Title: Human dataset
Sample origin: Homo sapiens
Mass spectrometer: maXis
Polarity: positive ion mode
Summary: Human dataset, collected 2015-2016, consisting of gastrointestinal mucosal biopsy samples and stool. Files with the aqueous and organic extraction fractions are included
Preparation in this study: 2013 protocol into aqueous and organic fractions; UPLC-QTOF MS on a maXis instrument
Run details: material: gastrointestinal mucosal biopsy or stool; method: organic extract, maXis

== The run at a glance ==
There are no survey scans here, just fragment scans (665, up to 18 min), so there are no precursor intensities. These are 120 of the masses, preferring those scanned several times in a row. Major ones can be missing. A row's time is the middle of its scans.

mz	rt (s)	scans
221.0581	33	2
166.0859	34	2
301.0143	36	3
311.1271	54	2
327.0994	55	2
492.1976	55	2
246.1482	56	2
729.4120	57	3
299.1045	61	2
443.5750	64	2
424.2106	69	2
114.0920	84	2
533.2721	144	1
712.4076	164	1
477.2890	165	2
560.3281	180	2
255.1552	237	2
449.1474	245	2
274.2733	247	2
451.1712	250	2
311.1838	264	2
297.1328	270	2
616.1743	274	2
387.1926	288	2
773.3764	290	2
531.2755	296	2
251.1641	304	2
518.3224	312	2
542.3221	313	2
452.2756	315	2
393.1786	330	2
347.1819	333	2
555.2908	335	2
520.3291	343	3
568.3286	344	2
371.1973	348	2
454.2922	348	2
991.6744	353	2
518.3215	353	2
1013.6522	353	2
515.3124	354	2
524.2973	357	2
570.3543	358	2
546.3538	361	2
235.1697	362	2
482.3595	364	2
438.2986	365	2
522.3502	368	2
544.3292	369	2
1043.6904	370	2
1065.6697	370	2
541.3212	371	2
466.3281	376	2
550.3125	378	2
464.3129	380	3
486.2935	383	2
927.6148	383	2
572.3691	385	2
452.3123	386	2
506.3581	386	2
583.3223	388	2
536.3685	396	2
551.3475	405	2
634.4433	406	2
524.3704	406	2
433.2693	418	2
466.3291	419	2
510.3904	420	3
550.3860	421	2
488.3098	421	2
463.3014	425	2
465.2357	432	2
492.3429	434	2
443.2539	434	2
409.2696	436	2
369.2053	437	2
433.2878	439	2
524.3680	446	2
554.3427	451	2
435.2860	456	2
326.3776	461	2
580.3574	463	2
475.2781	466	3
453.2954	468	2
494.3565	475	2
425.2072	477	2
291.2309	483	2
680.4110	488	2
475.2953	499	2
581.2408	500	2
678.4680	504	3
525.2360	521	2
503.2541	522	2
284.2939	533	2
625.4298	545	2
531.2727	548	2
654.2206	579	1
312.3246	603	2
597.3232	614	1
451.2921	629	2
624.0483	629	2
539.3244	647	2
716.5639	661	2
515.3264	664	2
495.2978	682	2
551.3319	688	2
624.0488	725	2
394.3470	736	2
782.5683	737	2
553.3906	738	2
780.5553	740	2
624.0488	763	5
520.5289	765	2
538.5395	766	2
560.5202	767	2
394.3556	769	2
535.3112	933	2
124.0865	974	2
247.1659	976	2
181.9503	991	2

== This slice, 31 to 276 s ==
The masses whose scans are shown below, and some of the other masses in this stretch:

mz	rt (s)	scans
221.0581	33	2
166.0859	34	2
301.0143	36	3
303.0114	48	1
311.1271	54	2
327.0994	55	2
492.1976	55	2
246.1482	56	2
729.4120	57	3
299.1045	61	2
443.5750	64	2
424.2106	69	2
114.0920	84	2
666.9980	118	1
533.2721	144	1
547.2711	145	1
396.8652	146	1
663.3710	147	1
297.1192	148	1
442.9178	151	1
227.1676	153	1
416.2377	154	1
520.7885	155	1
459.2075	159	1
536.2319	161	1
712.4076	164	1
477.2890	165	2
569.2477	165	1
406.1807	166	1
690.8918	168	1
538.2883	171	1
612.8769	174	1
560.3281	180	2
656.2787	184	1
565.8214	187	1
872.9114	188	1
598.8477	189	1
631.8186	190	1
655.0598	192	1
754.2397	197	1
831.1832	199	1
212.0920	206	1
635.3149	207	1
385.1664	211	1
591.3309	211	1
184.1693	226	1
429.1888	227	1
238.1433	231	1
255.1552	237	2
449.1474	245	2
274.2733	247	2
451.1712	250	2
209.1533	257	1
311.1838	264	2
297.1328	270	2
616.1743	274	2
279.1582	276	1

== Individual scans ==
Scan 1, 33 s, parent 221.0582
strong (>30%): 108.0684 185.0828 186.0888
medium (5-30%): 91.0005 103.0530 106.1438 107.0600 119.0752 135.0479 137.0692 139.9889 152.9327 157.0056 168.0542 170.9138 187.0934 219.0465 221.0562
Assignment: Likely formula C10H9ClN4 ([M+H]+, ion C10H10ClN4+). Estimated probability 0.80.
Peak formulas, by exact mass:
m/z 221.0562 C10H10ClN4+ precursor
m/z 186.0888 C10H10N4+•
m/z 185.0828 C10H9N4+
m/z 139.9889 C4HClN4+•
m/z 108.0684 C6H8N2+•
m/z 107.0600 C6H7N2+

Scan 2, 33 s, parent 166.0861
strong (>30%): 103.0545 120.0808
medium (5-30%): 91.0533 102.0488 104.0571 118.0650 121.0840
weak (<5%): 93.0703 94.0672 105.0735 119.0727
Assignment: Tentative: Phenylalanine (C9H11NO2, [M+H]+), NC(Cc1ccccc1)C(=O)O, or a close isomer. (Carboxylic acids and derivatives).
Peak formulas, by exact mass:
m/z 120.0808 C8H10N+
m/z 118.0650 C8H8N+
m/z 103.0545 C8H7+
m/z 93.0703 C7H9+
m/z 91.0533 C7H7+

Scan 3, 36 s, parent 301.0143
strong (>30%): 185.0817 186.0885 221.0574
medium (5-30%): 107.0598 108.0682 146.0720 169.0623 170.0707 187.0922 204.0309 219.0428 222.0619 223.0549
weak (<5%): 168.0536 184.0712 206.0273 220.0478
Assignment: Neutral losses: SO3 to 221.0574. Tentative formulas, best first: C10H10ClN4O3S+, score 0.10. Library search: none.

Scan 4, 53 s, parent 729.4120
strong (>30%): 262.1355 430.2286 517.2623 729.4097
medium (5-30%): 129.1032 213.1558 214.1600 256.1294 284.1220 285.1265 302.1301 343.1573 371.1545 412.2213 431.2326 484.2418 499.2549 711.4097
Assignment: Likely formula C32H56N8O11 ([M+H]+, ion C32H57N8O11+). Estimated probability 0.73.
Peak formulas, by exact mass:
m/z 729.4097 C32H57N8O11+ precursor
m/z 499.2549 C25H39O10+
m/z 484.2418 C21H34N5O8+
m/z 262.1355 C19H18O+•
m/z 214.1600 C15H20N+

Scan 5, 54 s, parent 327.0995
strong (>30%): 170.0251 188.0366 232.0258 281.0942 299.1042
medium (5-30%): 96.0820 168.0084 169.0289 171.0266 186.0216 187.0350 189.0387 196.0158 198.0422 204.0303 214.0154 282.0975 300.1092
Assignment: Neutral losses: CO to 299.1042, CH2O2 to 281.0942. Formula: undetermined. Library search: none.

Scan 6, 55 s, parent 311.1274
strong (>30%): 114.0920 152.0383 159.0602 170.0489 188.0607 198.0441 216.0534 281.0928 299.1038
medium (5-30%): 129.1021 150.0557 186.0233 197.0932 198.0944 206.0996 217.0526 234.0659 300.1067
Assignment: Low-mass fragments fit 114.0920 C6H12NO+. Formula: undetermined. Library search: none.

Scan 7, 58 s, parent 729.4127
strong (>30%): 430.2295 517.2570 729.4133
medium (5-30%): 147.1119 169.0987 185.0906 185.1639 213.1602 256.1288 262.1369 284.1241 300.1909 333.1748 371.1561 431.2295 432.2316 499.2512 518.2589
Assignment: Likely formula C32H56N8O11 ([M+H]+, ion C32H57N8O11+). Estimated probability 0.76.
Peak formulas, by exact mass:
m/z 729.4133 C32H57N8O11+ precursor
m/z 517.2570 C16H37N8O11+
m/z 213.1602 C11H21N2O2+
m/z 185.1639 C10H21N2O+
m/z 147.1119 C6H15N2O2+

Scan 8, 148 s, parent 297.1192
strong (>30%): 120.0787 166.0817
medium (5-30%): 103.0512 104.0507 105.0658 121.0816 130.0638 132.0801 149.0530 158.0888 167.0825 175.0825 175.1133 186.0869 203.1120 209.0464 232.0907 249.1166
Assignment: Neutral losses: CH4S to 249.1166. Low-mass fragments fit 132.0801 C9H10N+. Formula: undetermined. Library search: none.

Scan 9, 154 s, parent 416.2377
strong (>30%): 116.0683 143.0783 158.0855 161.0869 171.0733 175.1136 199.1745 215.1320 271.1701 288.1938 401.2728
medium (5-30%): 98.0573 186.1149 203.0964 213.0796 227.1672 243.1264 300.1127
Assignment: Formula: undetermined. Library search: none.

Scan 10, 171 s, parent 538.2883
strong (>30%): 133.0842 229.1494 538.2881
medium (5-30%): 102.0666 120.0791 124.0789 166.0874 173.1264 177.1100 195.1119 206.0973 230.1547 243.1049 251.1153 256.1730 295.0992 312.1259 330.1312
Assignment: Formula: undetermined. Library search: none.

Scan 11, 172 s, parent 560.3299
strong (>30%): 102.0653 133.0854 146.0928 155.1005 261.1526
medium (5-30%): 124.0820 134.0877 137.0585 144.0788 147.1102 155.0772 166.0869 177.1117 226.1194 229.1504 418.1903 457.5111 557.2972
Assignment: Low-mass fragments fit 166.0869 C9H12NO2+, 102.0653 C3H8N3O+. Formula: undetermined. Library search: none.

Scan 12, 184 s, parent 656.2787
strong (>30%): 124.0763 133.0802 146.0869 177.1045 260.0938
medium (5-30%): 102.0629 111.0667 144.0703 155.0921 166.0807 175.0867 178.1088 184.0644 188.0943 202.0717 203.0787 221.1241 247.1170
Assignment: Low-mass fragments fit 155.0921 C6H11N4O+, 124.0763 C7H10NO+. Formula: undetermined. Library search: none.

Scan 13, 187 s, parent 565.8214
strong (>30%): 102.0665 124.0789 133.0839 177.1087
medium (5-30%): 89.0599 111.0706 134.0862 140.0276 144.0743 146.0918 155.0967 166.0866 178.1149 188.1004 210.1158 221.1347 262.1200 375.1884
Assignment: Low-mass fragments fit 146.0918 C5H12N3O2+, 89.0599 C4H9O2+. Formula: undetermined. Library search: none.

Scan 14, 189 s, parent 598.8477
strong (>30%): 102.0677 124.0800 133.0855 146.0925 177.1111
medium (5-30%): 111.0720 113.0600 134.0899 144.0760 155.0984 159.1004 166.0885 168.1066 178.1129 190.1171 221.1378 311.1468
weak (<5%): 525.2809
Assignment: Low-mass fragments fit 144.0760 C5H10N3O2+, 113.0600 C6H9O2+. Formula: undetermined. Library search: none.

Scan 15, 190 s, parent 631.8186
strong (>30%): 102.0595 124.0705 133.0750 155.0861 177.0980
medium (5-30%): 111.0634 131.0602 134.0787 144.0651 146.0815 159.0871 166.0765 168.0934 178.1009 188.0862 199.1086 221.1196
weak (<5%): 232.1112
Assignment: Low-mass fragments fit 155.0861 C12H11+, 146.0815 C6H12NO3+, 144.0651 C6H10NO3+, 133.0750 C8H9N2+, 131.0602 C8H7N2+. Formula: undetermined. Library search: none.

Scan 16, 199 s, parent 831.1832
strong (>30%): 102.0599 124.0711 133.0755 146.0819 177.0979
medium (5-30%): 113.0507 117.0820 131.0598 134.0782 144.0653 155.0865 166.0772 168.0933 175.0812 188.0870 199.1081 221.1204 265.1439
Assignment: Low-mass fragments fit 146.0819 C6H12NO3+, 144.0653 C6H10NO3+, 133.0755 C8H9N2+, 131.0598 C8H7N2+. Formula: undetermined. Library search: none.

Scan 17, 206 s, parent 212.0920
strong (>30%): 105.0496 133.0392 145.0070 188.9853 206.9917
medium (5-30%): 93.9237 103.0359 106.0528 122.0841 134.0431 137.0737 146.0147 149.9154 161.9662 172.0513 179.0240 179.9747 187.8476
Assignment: Formula: undetermined. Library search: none.

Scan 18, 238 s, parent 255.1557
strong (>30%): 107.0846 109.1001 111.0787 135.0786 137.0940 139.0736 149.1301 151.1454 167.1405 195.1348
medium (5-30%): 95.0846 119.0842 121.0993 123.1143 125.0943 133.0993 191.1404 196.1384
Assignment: Ion formula probably C12H24NaO4+. This scan alone may not settle the call. Estimated probability 0.75.
Peak formulas, by exact mass:
m/z 195.1348 C10H20NaO2+
m/z 191.1404 C11H20NaO+
m/z 167.1405 C9H20NaO+
m/z 139.0736 C6H12NaO2+
m/z 137.0940 C7H14NaO+
m/z 135.0786 C7H12NaO+
m/z 125.0943 C6H14NaO+
m/z 111.0787 C5H12NaO+
m/z 109.1001 C8H13+
m/z 107.0846 C8H11+
m/z 95.0846 C7H11+

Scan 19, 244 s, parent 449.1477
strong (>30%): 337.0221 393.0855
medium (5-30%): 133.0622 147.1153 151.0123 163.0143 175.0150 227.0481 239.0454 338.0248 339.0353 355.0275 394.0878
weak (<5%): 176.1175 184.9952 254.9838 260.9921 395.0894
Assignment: Ion formula probably C19H31O8P2+. This scan alone may not settle the call. Estimated probability 0.71.
Peak formulas, by exact mass:
m/z 393.0855 C15H23O8P2+
m/z 337.0221 C11H15O8P2+
m/z 260.9921 C5H11O8P2+
m/z 175.0150 C6H8O4P+
m/z 163.0143 C5H8O4P+
Possible structures for C19H30O8P2 [M+H]+ (probability):
CC(C)(C)c1ccc(OP2(=O)OCC3(COP(=O)(O)OC3)CO2)c(C(C)(C)C)c1: 0.32
something else: 0.68

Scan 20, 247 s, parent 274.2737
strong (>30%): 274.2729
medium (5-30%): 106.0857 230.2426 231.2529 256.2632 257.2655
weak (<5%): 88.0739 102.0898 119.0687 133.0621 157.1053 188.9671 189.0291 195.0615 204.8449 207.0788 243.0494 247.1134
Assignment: Composition C16H36NO2+; not identified further.

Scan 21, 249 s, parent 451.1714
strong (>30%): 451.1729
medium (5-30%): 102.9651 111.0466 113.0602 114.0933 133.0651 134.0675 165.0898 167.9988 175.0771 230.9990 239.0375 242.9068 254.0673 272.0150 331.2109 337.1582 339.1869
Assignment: Ion formula probably C24H28NaO7+. Another ion of the same compound would help confirm this.

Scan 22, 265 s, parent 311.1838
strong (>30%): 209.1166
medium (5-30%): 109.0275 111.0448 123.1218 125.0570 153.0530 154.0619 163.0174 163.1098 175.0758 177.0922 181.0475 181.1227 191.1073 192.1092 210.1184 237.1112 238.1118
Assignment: Likely formula C17H26O5 ([M+H]+, ion C17H27O5+). This scan alone may not settle the call. Estimated probability 0.75.
Peak formulas, by exact mass:
m/z 237.1112 C13H17O4+
m/z 209.1166 C12H17O3+
m/z 191.1073 C12H15O2+
m/z 181.1227 C11H17O2+
m/z 111.0448 C6H7O2+
m/z 109.0275 C6H5O2+

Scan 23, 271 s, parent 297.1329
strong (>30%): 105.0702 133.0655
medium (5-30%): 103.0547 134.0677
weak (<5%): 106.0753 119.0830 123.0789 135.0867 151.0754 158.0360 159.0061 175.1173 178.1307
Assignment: Likely formula C15H20O6 ([M+H]+, ion C15H21O6+). This scan alone may not settle the call. Estimated probability 0.72.
Peak formulas, by exact mass:
m/z 133.0655 C9H9O+
m/z 105.0702 C8H9+
m/z 103.0547 C8H7+

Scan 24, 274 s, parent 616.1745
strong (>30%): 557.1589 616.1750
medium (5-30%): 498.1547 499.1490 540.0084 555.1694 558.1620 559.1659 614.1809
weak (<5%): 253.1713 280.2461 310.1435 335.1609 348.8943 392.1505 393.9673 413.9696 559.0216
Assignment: Formula: undetermined. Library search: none.

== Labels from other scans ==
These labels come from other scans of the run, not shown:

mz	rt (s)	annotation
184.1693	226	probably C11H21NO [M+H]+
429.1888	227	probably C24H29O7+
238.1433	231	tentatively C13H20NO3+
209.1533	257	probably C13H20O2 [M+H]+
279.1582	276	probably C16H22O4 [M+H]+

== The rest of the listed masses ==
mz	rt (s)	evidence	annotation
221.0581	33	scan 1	probably C10H9ClN4 [M+H]+
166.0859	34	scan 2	tentatively Phenylalanine or an isomer, C9H11NO2 [M+H]+
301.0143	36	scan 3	unknown
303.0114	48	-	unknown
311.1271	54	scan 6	unknown
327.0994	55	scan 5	unknown
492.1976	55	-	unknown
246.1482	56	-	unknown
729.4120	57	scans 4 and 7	probably C32H56N8O11 [M+H]+
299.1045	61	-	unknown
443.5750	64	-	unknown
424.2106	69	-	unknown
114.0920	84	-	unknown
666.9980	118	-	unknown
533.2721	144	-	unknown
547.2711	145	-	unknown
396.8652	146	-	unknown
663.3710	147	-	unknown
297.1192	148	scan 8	unknown
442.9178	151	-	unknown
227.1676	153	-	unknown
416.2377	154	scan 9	unknown
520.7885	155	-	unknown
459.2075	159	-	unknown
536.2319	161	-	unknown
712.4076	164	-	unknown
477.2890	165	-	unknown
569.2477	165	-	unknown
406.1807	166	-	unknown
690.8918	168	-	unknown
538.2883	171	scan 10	unknown
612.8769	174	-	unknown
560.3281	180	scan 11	unknown
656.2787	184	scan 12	unknown
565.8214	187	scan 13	unknown
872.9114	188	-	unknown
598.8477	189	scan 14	unknown
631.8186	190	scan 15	unknown
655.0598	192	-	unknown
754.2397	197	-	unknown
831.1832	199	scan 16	unknown
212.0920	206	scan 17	unknown
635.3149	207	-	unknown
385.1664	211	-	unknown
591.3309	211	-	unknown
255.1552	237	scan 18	tentatively C12H24NaO4+
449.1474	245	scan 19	tentatively C19H31O8P2+
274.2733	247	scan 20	probably C16H36NO2+
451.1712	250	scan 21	tentatively C24H28NaO7+
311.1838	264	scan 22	probably C17H26O5 [M+H]+
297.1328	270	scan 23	probably C15H20O6 [M+H]+
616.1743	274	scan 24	unknown